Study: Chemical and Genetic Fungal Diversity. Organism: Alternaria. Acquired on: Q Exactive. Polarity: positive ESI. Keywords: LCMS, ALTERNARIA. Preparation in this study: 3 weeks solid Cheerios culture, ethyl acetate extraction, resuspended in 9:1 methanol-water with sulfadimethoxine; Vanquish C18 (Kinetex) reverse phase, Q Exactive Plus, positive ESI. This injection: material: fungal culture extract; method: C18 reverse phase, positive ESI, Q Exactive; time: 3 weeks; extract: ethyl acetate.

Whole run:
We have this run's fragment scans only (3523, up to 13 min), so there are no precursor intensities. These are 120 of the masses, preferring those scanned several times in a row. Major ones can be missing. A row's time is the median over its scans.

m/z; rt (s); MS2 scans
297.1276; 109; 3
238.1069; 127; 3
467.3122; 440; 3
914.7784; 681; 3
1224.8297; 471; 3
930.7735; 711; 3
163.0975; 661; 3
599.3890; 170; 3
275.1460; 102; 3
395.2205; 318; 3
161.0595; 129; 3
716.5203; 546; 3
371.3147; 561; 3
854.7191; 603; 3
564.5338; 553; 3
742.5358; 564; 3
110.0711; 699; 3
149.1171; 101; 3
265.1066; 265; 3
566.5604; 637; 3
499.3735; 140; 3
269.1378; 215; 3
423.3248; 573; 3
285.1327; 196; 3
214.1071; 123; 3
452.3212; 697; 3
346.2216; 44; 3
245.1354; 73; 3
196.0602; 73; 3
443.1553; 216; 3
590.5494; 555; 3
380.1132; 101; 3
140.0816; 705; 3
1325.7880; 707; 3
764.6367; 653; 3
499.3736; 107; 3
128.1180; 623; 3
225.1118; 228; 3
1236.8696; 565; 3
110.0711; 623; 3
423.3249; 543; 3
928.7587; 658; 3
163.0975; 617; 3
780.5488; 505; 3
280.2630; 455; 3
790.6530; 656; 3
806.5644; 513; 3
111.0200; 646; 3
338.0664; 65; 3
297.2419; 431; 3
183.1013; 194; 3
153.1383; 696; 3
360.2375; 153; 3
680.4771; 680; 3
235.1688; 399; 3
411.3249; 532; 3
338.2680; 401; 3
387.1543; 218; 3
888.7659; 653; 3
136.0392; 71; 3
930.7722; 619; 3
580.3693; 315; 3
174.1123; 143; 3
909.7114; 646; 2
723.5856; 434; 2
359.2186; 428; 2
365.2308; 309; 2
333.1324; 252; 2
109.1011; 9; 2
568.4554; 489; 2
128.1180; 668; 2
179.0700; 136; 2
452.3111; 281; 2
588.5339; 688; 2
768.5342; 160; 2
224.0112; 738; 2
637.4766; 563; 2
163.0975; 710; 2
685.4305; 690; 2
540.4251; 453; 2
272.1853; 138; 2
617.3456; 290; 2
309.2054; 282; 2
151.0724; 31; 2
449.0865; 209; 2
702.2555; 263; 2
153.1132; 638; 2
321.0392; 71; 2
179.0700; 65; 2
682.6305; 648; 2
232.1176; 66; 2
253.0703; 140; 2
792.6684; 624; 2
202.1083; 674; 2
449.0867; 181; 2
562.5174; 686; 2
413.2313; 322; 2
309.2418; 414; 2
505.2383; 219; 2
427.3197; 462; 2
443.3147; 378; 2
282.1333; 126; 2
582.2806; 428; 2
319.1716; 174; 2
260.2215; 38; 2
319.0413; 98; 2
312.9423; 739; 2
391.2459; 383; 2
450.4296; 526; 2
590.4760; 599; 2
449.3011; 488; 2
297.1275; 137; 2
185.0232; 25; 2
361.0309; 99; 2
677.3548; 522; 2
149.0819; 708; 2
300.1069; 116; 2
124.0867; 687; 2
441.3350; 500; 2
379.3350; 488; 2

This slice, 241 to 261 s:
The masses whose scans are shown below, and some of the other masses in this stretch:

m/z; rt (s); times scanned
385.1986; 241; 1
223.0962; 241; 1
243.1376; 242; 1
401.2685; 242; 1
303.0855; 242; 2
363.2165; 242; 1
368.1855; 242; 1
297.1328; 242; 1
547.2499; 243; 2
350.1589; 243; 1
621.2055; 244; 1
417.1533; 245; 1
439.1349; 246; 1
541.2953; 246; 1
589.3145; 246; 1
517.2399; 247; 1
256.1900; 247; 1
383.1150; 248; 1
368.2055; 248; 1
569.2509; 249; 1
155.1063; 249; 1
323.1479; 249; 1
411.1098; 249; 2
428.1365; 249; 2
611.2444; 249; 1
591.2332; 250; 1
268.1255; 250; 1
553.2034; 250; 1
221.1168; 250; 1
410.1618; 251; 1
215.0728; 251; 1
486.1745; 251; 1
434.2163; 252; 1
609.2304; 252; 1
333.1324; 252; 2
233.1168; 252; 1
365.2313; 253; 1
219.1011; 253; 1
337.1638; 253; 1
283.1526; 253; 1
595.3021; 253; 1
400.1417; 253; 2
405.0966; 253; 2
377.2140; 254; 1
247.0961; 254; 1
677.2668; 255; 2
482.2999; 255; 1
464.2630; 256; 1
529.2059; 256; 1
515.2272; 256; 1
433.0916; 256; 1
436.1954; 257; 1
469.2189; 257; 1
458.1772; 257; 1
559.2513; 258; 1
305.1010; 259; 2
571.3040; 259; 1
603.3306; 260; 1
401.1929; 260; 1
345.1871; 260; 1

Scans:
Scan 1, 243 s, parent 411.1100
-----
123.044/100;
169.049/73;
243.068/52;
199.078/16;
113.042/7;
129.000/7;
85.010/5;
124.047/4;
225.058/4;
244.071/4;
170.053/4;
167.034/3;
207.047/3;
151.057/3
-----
C19H23O8S+; most likely C19H22O8S as [M+H]+. No structure assigned. (p = 0.98).
Assigned peaks:
- 85.010 C4H5S+
- 113.042 C6H9S+
- 123.044 C7H7O2+
- 129.000 C5H5O2S+
- 169.049 C8H9O4+
- 199.078 C10H15O2S+
- 225.058 C11H13O3S+
- 243.068 C11H15O4S+
Ranked candidates for C19H22O8S [M+H]+:
- Cyclothiocurvularin A, CC1CCCC2SCC(O)(C(=O)O)C2C(=O)c2c(O)cc(O)cc2CC(=O)O1, p=31%
- none of these, p=69%

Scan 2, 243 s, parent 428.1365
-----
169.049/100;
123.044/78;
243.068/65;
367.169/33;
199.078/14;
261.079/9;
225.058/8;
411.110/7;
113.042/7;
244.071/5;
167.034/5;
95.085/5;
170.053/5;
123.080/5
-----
Appears at about the same time as scan 1, and the two masses fit one molecule, C19H22O8S, as [M+H]+ there and [M+NH4]+ here. The ion is then C19H26NO8S+.
Assigned peaks:
- 95.085 C7H11+
- 113.042 C6H9S+
- 123.044 C7H7O2+
- 123.080 C8H11O+
- 167.034 C8H7O4+
- 169.049 C8H9O4+
- 199.078 C10H15O2S+
- 225.058 C11H13O3S+
- 243.068 C11H15O4S+
- 261.079 C11H17O5S+
- 411.110 C19H23O8S+ (loss of NH3)
Ranked candidates for C19H22O8S [M+NH4]+:
- Cyclothiocurvularin A, CC1CCCC2SCC(O)(C(=O)O)C2C(=O)c2c(O)cc(O)cc2CC(=O)O1, p=9%
- CC1CCCC(SCC(=O)C(=O)O)CC(=O)c2c(O)cc(O)cc2CC(=O)O1 (in silico), p=4%
- none of these, p=87%

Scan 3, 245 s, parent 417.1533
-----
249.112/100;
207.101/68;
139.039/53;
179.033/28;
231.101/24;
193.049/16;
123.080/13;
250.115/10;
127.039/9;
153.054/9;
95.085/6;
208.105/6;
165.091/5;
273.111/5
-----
The ion is C22H25O8+. (p = 1.00).
Assigned peaks:
- 95.085 C7H11+
- 123.080 C8H11O+
- 127.039 C6H7O3+
- 139.039 C7H7O3+
- 153.054 C8H9O3+
- 165.091 C10H13O2+
- 179.033 C9H7O4+
- 193.049 C10H9O4+
- 207.101 C12H15O3+
- 231.101 C14H15O3+
- 249.112 C14H17O4+
- 273.111 C16H17O4+

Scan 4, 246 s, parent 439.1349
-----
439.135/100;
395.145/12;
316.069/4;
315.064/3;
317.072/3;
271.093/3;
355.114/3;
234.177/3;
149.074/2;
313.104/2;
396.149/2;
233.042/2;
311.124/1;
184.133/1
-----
C22H24NaO8+; most likely C22H24O8 as [M+Na]+. No structure assigned. (p = 0.97).
Assigned peaks:
- 233.042 C10H10NaO5+
- 271.093 C14H16NaO4+
- 311.124 C17H20NaO4+
- 313.104 C16H18NaO5+
- 315.064 C20H11O4+
- 355.114 C18H20NaO6+ (loss of C4H4O2)
- 395.145 C21H24NaO6+ (loss of CO2)
- 439.135 C22H24NaO8+ precursor

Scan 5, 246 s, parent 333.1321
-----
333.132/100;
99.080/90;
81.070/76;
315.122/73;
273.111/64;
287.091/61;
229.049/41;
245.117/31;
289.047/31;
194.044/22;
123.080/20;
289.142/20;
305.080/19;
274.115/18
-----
C18H21O6+; most likely C18H20O6 as [M+H]+. No structure assigned. (p = 0.91).
Assigned peaks:
- 81.070 C6H9+
- 99.080 C6H11O+
- 123.080 C8H11O+
- 229.049 C13H9O4+
- 245.117 C15H17O3+ (loss of C3H4O3)
- 273.111 C16H17O4+ (loss of C2H4O2)
- 287.091 C16H15O5+ (loss of C2H6O)
- 289.142 C17H21O4+ (loss of CO2)
- 315.122 C18H19O5+ (loss of H2O)
- 333.132 C18H21O6+ precursor
Ranked candidates for C18H20O6 [M+H]+:
- CC1CC2CC(CC=CC(=O)Cc3cc(O)cc(O)c3C(=O)O1)O2, p=16%
- Monocillin III, CC1CC2OC2CCC=CC(=O)Cc2cc(O)cc(O)c2C(=O)O1, p=7%
- CC1CCCC(=O)CC=CC(=O)Cc2cc(O)cc(O)c2C(=O)O1 (in silico), p=3%
- none of these, p=74%

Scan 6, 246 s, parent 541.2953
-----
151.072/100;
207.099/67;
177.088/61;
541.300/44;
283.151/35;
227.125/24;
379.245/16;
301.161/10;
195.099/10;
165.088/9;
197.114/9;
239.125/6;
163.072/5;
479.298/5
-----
Ion formula probably C26H46NaO10+. A better scan would help confirm this. (p = 0.55).
Assigned peaks:
- 151.072 C7H12NaO2+
- 163.072 C8H12NaO2+
- 165.088 C8H14NaO2+
- 177.088 C9H14NaO2+
- 195.099 C9H16NaO3+
- 197.114 C9H18NaO3+
- 207.099 C10H16NaO3+
- 227.125 C10H20NaO4+
- 239.125 C11H20NaO4+
- 283.151 C13H24NaO5+
- 301.161 C13H26NaO6+
- 379.245 C20H36NaO5+
- 479.298 C25H44NaO7+ (loss of CH2O3)
- 541.300 C26H46NaO10+ precursor

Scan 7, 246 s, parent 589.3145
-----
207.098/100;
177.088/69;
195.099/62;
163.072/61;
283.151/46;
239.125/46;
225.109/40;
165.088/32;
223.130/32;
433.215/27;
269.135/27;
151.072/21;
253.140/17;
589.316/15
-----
Unassigned.

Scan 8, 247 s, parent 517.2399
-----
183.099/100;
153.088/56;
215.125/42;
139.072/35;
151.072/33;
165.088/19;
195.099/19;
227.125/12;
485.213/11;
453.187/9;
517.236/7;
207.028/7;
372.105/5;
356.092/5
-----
Ion formula probably C26H38NaO9+. Another ion of the same compound would help confirm this. (p = 0.55).
Assigned peaks:
- 139.072 C6H12NaO2+
- 151.072 C7H12NaO2+
- 153.088 C7H14NaO2+
- 165.088 C8H14NaO2+
- 183.099 C8H16NaO3+
- 195.099 C9H16NaO3+
- 207.028 C10H7O5+
- 215.125 C9H20NaO4+
- 227.125 C10H20NaO4+
- 485.213 C25H34NaO8+ (loss of CH4O)
- 517.236 C26H38NaO9+ precursor

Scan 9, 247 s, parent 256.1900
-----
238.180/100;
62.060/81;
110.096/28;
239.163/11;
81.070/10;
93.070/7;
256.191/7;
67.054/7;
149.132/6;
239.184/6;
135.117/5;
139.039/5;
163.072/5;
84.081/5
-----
A weak lead: NAE 12:2;O, C14H25NO3, [M+H]+. (p = 0.53).
Assigned peaks:
- 62.060 C2H8NO+
- 67.054 C5H7+
- 81.070 C6H9+
- 84.081 C5H10N+
- 93.070 C7H9+
- 110.096 C7H12N+
- 135.117 C10H15+
- 139.039 C7H7O3+
- 149.132 C11H17+
- 238.180 C14H24NO2+ (loss of H2O)
- 239.163 C14H23O3+ (loss of NH3)
- 256.191 C14H26NO3+ precursor

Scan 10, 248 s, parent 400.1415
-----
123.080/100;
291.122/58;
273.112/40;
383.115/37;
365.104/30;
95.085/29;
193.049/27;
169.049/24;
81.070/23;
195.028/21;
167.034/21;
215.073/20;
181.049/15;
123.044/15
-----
C18H26NO7S+; most likely C18H22O7S as [M+NH4]+. No structure assigned. (p = 1.00).
Assigned peaks:
- 81.070 C6H9+
- 95.085 C7H11+
- 123.044 C7H7O2+
- 123.080 C8H11O+
- 167.034 C8H7O4+
- 169.049 C8H9O4+
- 181.049 C9H9O4+
- 193.049 C10H9O4+
- 195.028 C9H7O5+
- 215.073 C10H15O3S+
- 273.112 C16H17O4+
- 291.122 C16H19O5+
- 365.104 C18H21O6S+ (loss of H2O + NH3)
- 383.115 C18H23O7S+ (loss of NH3)
Ranked candidates for C18H22O7S [M+NH4]+:
- CC1CCCC(SCC(=O)O)CC(=O)c2c(O)cc(O)cc2CC(=O)O1 (in silico), p=16%
- none of these, p=84%

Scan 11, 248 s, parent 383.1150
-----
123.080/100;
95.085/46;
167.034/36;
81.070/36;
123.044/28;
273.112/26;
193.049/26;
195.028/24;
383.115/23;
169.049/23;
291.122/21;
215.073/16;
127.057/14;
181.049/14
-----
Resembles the [M+H]+ spectrum of Sumalarin C (CC1CCCC(SCC(O)C(=O)O)CC(=O)c2c(O)cc(O)cc2CC(=O)O1, m/z 413.1265); the precursor differs by -CH2O. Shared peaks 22, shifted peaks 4. Formula C18H22O7S, [M+H]+. The scaffold is a hypothesis.
Assigned peaks:
- 81.070 C6H9+
- 95.085 C7H11+
- 123.044 C7H7O2+
- 123.080 C8H11O+
- 167.034 C8H7O4+
- 169.049 C8H9O4+
- 181.049 C9H9O4+
- 193.049 C10H9O4+
- 195.028 C9H7O5+
- 215.073 C10H15O3S+
- 273.112 C16H17O4+
- 291.122 C16H19O5+ (loss of C2H4O2S)
- 383.115 C18H23O7S+ precursor

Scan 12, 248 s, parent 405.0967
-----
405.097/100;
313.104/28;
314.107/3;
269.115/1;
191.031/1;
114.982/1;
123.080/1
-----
Appears at about the same time as scan 10, and the two masses fit one molecule, C18H22O7S, as [M+NH4]+ there and [M+Na]+ here. So this ion is probably C18H22NaO7S+.
Assigned peaks:
- 191.031 C8H8NaO4+
- 269.115 C15H18NaO3+
- 313.104 C16H18NaO5+ (loss of C2H4O2S)
- 405.097 C18H22NaO7S+ precursor
Ranked candidates for C18H22O7S [M+Na]+:
- CC1CCCC(SCC(=O)O)CC(=O)c2c(O)cc(O)cc2CC(=O)O1 (in silico), p=16%
- none of these, p=84%

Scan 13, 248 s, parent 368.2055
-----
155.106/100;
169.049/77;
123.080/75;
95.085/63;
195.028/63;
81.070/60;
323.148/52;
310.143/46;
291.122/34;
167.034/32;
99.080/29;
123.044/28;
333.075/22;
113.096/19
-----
Ion formula probably C19H30NO6+. (p = 0.81).
Assigned peaks:
- 81.070 C6H9+
- 95.085 C7H11+
- 99.080 C6H11O+
- 113.096 C7H13O+
- 123.044 C7H7O2+
- 123.080 C8H11O+
- 155.106 C9H15O2+
- 167.034 C8H7O4+
- 169.049 C8H9O4+
- 195.028 C9H7O5+
- 291.122 C16H19O5+
- 323.148 C17H23O6+ (loss of C2H7N)

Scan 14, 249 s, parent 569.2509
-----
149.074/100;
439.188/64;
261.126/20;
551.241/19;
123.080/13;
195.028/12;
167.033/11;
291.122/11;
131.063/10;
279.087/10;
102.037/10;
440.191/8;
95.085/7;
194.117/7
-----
Neutral losses: H2O to 551.241. Low-mass fragments fit 123.080 C8H11O+, 95.085 C7H11+.

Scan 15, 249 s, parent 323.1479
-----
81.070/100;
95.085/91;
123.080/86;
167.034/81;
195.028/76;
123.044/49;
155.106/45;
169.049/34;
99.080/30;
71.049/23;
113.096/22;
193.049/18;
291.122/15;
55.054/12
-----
The ion is C17H23O6+. (p = 1.00).
Assigned peaks:
- 55.054 C4H7+
- 71.049 C4H7O+
- 81.070 C6H9+
- 95.085 C7H11+
- 99.080 C6H11O+
- 113.096 C7H13O+
- 123.044 C7H7O2+
- 123.080 C8H11O+
- 155.106 C9H15O2+
- 167.034 C8H7O4+
- 169.049 C8H9O4+
- 193.049 C10H9O4+
- 195.028 C9H7O5+
- 291.122 C16H19O5+ (loss of CH4O)

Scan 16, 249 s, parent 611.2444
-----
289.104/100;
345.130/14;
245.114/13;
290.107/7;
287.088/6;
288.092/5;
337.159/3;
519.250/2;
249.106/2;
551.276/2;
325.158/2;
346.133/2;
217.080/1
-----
Ion formula probably C31H40NaO11+. (p = 0.54).
Assigned peaks:
- 245.114 C13H18NaO3+
- 287.088 C14H16NaO5+
- 289.104 C14H18NaO5+
- 345.130 C17H22NaO6+

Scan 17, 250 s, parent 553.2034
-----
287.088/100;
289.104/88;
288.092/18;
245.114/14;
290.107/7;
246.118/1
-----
C28H34NaO10+; most likely C28H34O10 as [M+Na]+. No structure assigned. (p = 0.90).
Assigned peaks:
- 245.114 C13H18NaO3+
- 287.088 C14H16NaO5+
- 289.104 C14H18NaO5+

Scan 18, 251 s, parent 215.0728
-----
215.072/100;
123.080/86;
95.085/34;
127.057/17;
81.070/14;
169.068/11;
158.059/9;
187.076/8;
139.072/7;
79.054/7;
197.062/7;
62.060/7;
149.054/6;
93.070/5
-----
Ion formula probably C10H15O3S+. (p = 0.59).
Assigned peaks:
- 79.054 C6H7+
- 81.070 C6H9+
- 93.070 C7H9+
- 95.085 C7H11+
- 123.080 C8H11O+ (loss of C2H4O2S)
- 127.057 C7H11S+ (loss of C3H4O3)
- 169.068 C9H13OS+ (loss of CH2O2)
- 215.072 C10H15O3S+ precursor

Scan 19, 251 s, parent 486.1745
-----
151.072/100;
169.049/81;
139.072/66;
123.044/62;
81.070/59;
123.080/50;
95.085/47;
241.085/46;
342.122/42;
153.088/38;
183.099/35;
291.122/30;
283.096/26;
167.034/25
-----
Neutral losses: C8H13NO5 to 283.096. Low-mass fragments fit 169.049 C8H9O4+, 123.080 C8H11O+, 123.044 C7H7O2+, 95.085 C7H11+, 81.070 C6H9+.

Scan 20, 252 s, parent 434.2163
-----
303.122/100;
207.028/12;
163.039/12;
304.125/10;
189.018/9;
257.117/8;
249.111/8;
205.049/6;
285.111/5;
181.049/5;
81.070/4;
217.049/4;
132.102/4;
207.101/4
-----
The ion is C23H32NO7+. (p = 0.99). Class: Carboxylic acids and derivatives.
Assigned peaks:
- 81.070 C6H9+
- 163.039 C9H7O3+
- 181.049 C9H9O4+
- 205.049 C11H9O4+
- 207.028 C10H7O5+
- 217.049 C12H9O4+
- 249.111 C14H17O4+
- 257.117 C16H17O3+
- 285.111 C17H17O4+
- 303.122 C17H19O5+

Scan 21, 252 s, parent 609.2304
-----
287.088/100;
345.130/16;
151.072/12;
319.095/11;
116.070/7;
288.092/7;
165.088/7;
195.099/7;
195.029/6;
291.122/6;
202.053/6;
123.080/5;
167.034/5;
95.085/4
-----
Low-mass fragments fit 123.080 C8H11O+, 116.070 C5H10NO2+.

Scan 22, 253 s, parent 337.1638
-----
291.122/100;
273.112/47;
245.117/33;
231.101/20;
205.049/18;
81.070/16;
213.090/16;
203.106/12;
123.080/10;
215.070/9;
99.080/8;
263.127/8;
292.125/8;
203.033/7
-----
C18H25O6+; most likely C18H24O6 as [M+H]+. No structure assigned. (p = 0.99).
Assigned peaks:
- 81.070 C6H9+
- 99.080 C6H11O+
- 123.080 C8H11O+
- 203.106 C13H15O2+
- 205.049 C11H9O4+
- 231.101 C14H15O3+
- 245.117 C15H17O3+ (loss of C3H8O3)
- 263.127 C15H19O4+ (loss of C3H6O2)
- 273.112 C16H17O4+
- 291.122 C16H19O5+ (loss of C2H6O)

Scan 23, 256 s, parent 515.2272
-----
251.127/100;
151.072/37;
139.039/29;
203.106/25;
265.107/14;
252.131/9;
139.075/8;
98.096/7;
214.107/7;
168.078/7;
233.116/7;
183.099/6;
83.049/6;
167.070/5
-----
Ion formula probably C28H35O9+. (p = 0.51).
Assigned peaks:
- 83.049 C5H7O+
- 139.039 C7H7O3+
- 139.075 C8H11O2+
- 167.070 C9H11O3+
- 203.106 C13H15O2+
- 233.116 C14H17O3+
- 251.127 C14H19O4+
- 265.107 C14H17O5+

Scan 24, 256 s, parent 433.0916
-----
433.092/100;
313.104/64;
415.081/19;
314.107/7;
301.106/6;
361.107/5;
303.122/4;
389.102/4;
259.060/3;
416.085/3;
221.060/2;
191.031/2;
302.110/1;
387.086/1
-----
C19H22NaO8S+; most likely C19H22O8S as [M+Na]+. No structure assigned. (p = 0.99). Class: Macrolides and analogues.
Assigned peaks:
- 301.106 C17H17O5+
- 303.122 C17H19O5+
- 313.104 C16H18NaO5+
- 361.107 C17H22NaO5S+ (loss of C2O3)
- 389.102 C18H22NaO6S+ (loss of CO2)
- 415.081 C19H20NaO7S+ (loss of H2O)
- 433.092 C19H22NaO8S+ precursor
Ranked candidates for C19H22O8S [M+Na]+:
- CC1CCCC(SCC(=O)C(=O)O)CC(=O)c2c(O)cc(O)cc2CC(=O)O1 (in silico), p=16%
- Cyclothiocurvularin A, CC1CCCC2SCC(O)(C(=O)O)C2C(=O)c2c(O)cc(O)cc2CC(=O)O1, p=4%
- none of these, p=80%

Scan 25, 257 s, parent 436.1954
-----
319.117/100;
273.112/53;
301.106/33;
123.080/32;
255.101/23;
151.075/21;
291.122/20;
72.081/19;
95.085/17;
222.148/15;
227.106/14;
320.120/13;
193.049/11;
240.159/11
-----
C22H30NO8+; most likely C22H29NO8 as [M+H]+. No structure assigned. (p = 0.94). Class: Carboxylic acids and derivatives.
Assigned peaks:
- 72.081 C4H10N+
- 95.085 C7H11+
- 123.080 C8H11O+
- 151.075 C9H11O2+
- 193.049 C10H9O4+
- 222.148 C13H20NO2+
- 227.106 C15H15O2+
- 240.159 C13H22NO3+
- 255.101 C16H15O3+
- 273.112 C16H17O4+
- 291.122 C16H19O5+
- 301.106 C17H17O5+
- 319.117 C17H19O6+

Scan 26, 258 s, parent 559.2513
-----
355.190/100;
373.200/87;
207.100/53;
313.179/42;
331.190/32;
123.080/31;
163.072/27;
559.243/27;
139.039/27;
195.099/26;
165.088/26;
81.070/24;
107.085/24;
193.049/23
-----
Candidate ion formulas, none certain: C29H36N4NaO6+, score 0.08. Low-mass fragments fit 139.039 C7H7O3+, 123.080 C8H11O+, 107.085 C8H11+, 81.070 C6H9+.

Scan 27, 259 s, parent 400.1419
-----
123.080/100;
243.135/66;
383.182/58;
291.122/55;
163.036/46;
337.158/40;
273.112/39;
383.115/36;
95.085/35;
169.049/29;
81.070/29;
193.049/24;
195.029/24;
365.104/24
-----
C18H26NO7S+; most likely C18H22O7S as [M+NH4]+. No structure assigned. (p = 0.97).
Assigned peaks:
- 81.070 C6H9+
- 95.085 C7H11+
- 123.080 C8H11O+
- 169.049 C8H9O4+
- 193.049 C10H9O4+
- 195.029 C9H7O5+
- 273.112 C16H17O4+
- 291.122 C16H19O5+
- 365.104 C18H21O6S+ (loss of H2O + NH3)
- 383.115 C18H23O7S+ (loss of NH3)
Ranked candidates for C18H22O7S [M+NH4]+:
- CC1CCCC(SCC(=O)O)CC(=O)c2c(O)cc(O)cc2CC(=O)O1 (in silico), p=16%
- none of these, p=84%

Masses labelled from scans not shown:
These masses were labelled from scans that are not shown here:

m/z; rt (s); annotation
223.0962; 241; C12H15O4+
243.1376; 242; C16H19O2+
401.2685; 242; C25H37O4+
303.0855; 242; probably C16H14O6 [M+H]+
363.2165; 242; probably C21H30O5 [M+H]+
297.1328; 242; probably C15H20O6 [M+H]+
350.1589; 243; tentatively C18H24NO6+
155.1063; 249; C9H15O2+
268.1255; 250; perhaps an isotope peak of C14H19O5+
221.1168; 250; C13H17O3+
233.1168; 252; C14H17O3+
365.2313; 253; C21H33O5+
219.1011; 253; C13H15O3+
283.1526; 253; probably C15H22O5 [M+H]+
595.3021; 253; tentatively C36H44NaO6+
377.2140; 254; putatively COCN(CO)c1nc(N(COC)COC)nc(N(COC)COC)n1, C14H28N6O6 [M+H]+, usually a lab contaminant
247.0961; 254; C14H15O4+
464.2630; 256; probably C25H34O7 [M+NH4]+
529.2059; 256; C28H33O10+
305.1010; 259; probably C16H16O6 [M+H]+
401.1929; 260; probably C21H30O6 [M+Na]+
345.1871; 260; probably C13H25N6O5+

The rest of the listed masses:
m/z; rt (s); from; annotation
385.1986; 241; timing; probably [M+Na]+ of the molecule that gives 363.2165 (C21H30O5)
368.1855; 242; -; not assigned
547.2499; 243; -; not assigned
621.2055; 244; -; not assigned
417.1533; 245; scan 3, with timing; probably [M+H]+ of the molecule that gives 439.1349 (C22H24O8)
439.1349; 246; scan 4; probably C22H24O8 [M+Na]+
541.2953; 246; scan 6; tentatively C26H46NaO10+
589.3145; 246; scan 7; not assigned
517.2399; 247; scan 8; tentatively C26H38NaO9+
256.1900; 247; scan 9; tentatively NAE 12:2;O, C14H25NO3 [M+H]+
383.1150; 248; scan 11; probably C18H22O7S [M+H]+
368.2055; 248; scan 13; tentatively C19H30NO6+
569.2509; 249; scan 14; not assigned
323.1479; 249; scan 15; C17H23O6+
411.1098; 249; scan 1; probably C19H22O8S [M+H]+
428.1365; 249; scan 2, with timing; probably [M+NH4]+ of the molecule that gives 411.1098 (C19H22O8S)
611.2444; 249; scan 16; tentatively C31H40NaO11+
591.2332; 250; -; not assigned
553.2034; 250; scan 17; probably C28H34O10 [M+Na]+
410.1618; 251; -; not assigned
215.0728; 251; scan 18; tentatively C10H15O3S+
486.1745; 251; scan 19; not assigned
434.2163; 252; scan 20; C23H32NO7+
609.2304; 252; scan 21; not assigned
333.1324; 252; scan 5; probably C18H20O6 [M+H]+
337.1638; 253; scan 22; probably C18H24O6 [M+H]+
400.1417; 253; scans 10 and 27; probably C18H22O7S [M+NH4]+
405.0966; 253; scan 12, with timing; probably [M+Na]+ of the molecule that gives 400.1417 (C18H22O7S)
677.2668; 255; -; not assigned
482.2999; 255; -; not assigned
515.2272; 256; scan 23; tentatively C28H35O9+
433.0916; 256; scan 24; probably C19H22O8S [M+Na]+
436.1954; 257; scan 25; probably C22H29NO8 [M+H]+
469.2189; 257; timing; probably [M+Na]+ of the molecule that gives 464.2630 (C25H34O7)
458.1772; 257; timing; probably [M+Na]+ of the molecule that gives 436.1954 (C22H29NO8)
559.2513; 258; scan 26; not assigned
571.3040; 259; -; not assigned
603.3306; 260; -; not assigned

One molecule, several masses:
- At 242 s, 2 masses probably come from one molecule, C21H30O5: 363.2165 [M+H]+ and 385.1986 [M+Na]+.
- At 246 s, 2 masses probably come from one molecule, C22H24O8: 439.1349 [M+Na]+ and 417.1533 [M+H]+.
- At 249 s, 2 masses probably come from one molecule, C19H22O8S: 411.1098 [M+H]+ and 428.1365 [M+NH4]+.
- At 253 s, 2 masses probably come from one molecule, C18H22O7S: 400.1417 [M+NH4]+ and 405.0966 [M+Na]+.
- At 256 s, 2 masses probably come from one molecule, C25H34O7: 464.2630 [M+NH4]+ and 469.2189 [M+Na]+.
- At 257 s, 2 masses probably come from one molecule, C22H29NO8: 436.1954 [M+H]+ and 458.1772 [M+Na]+.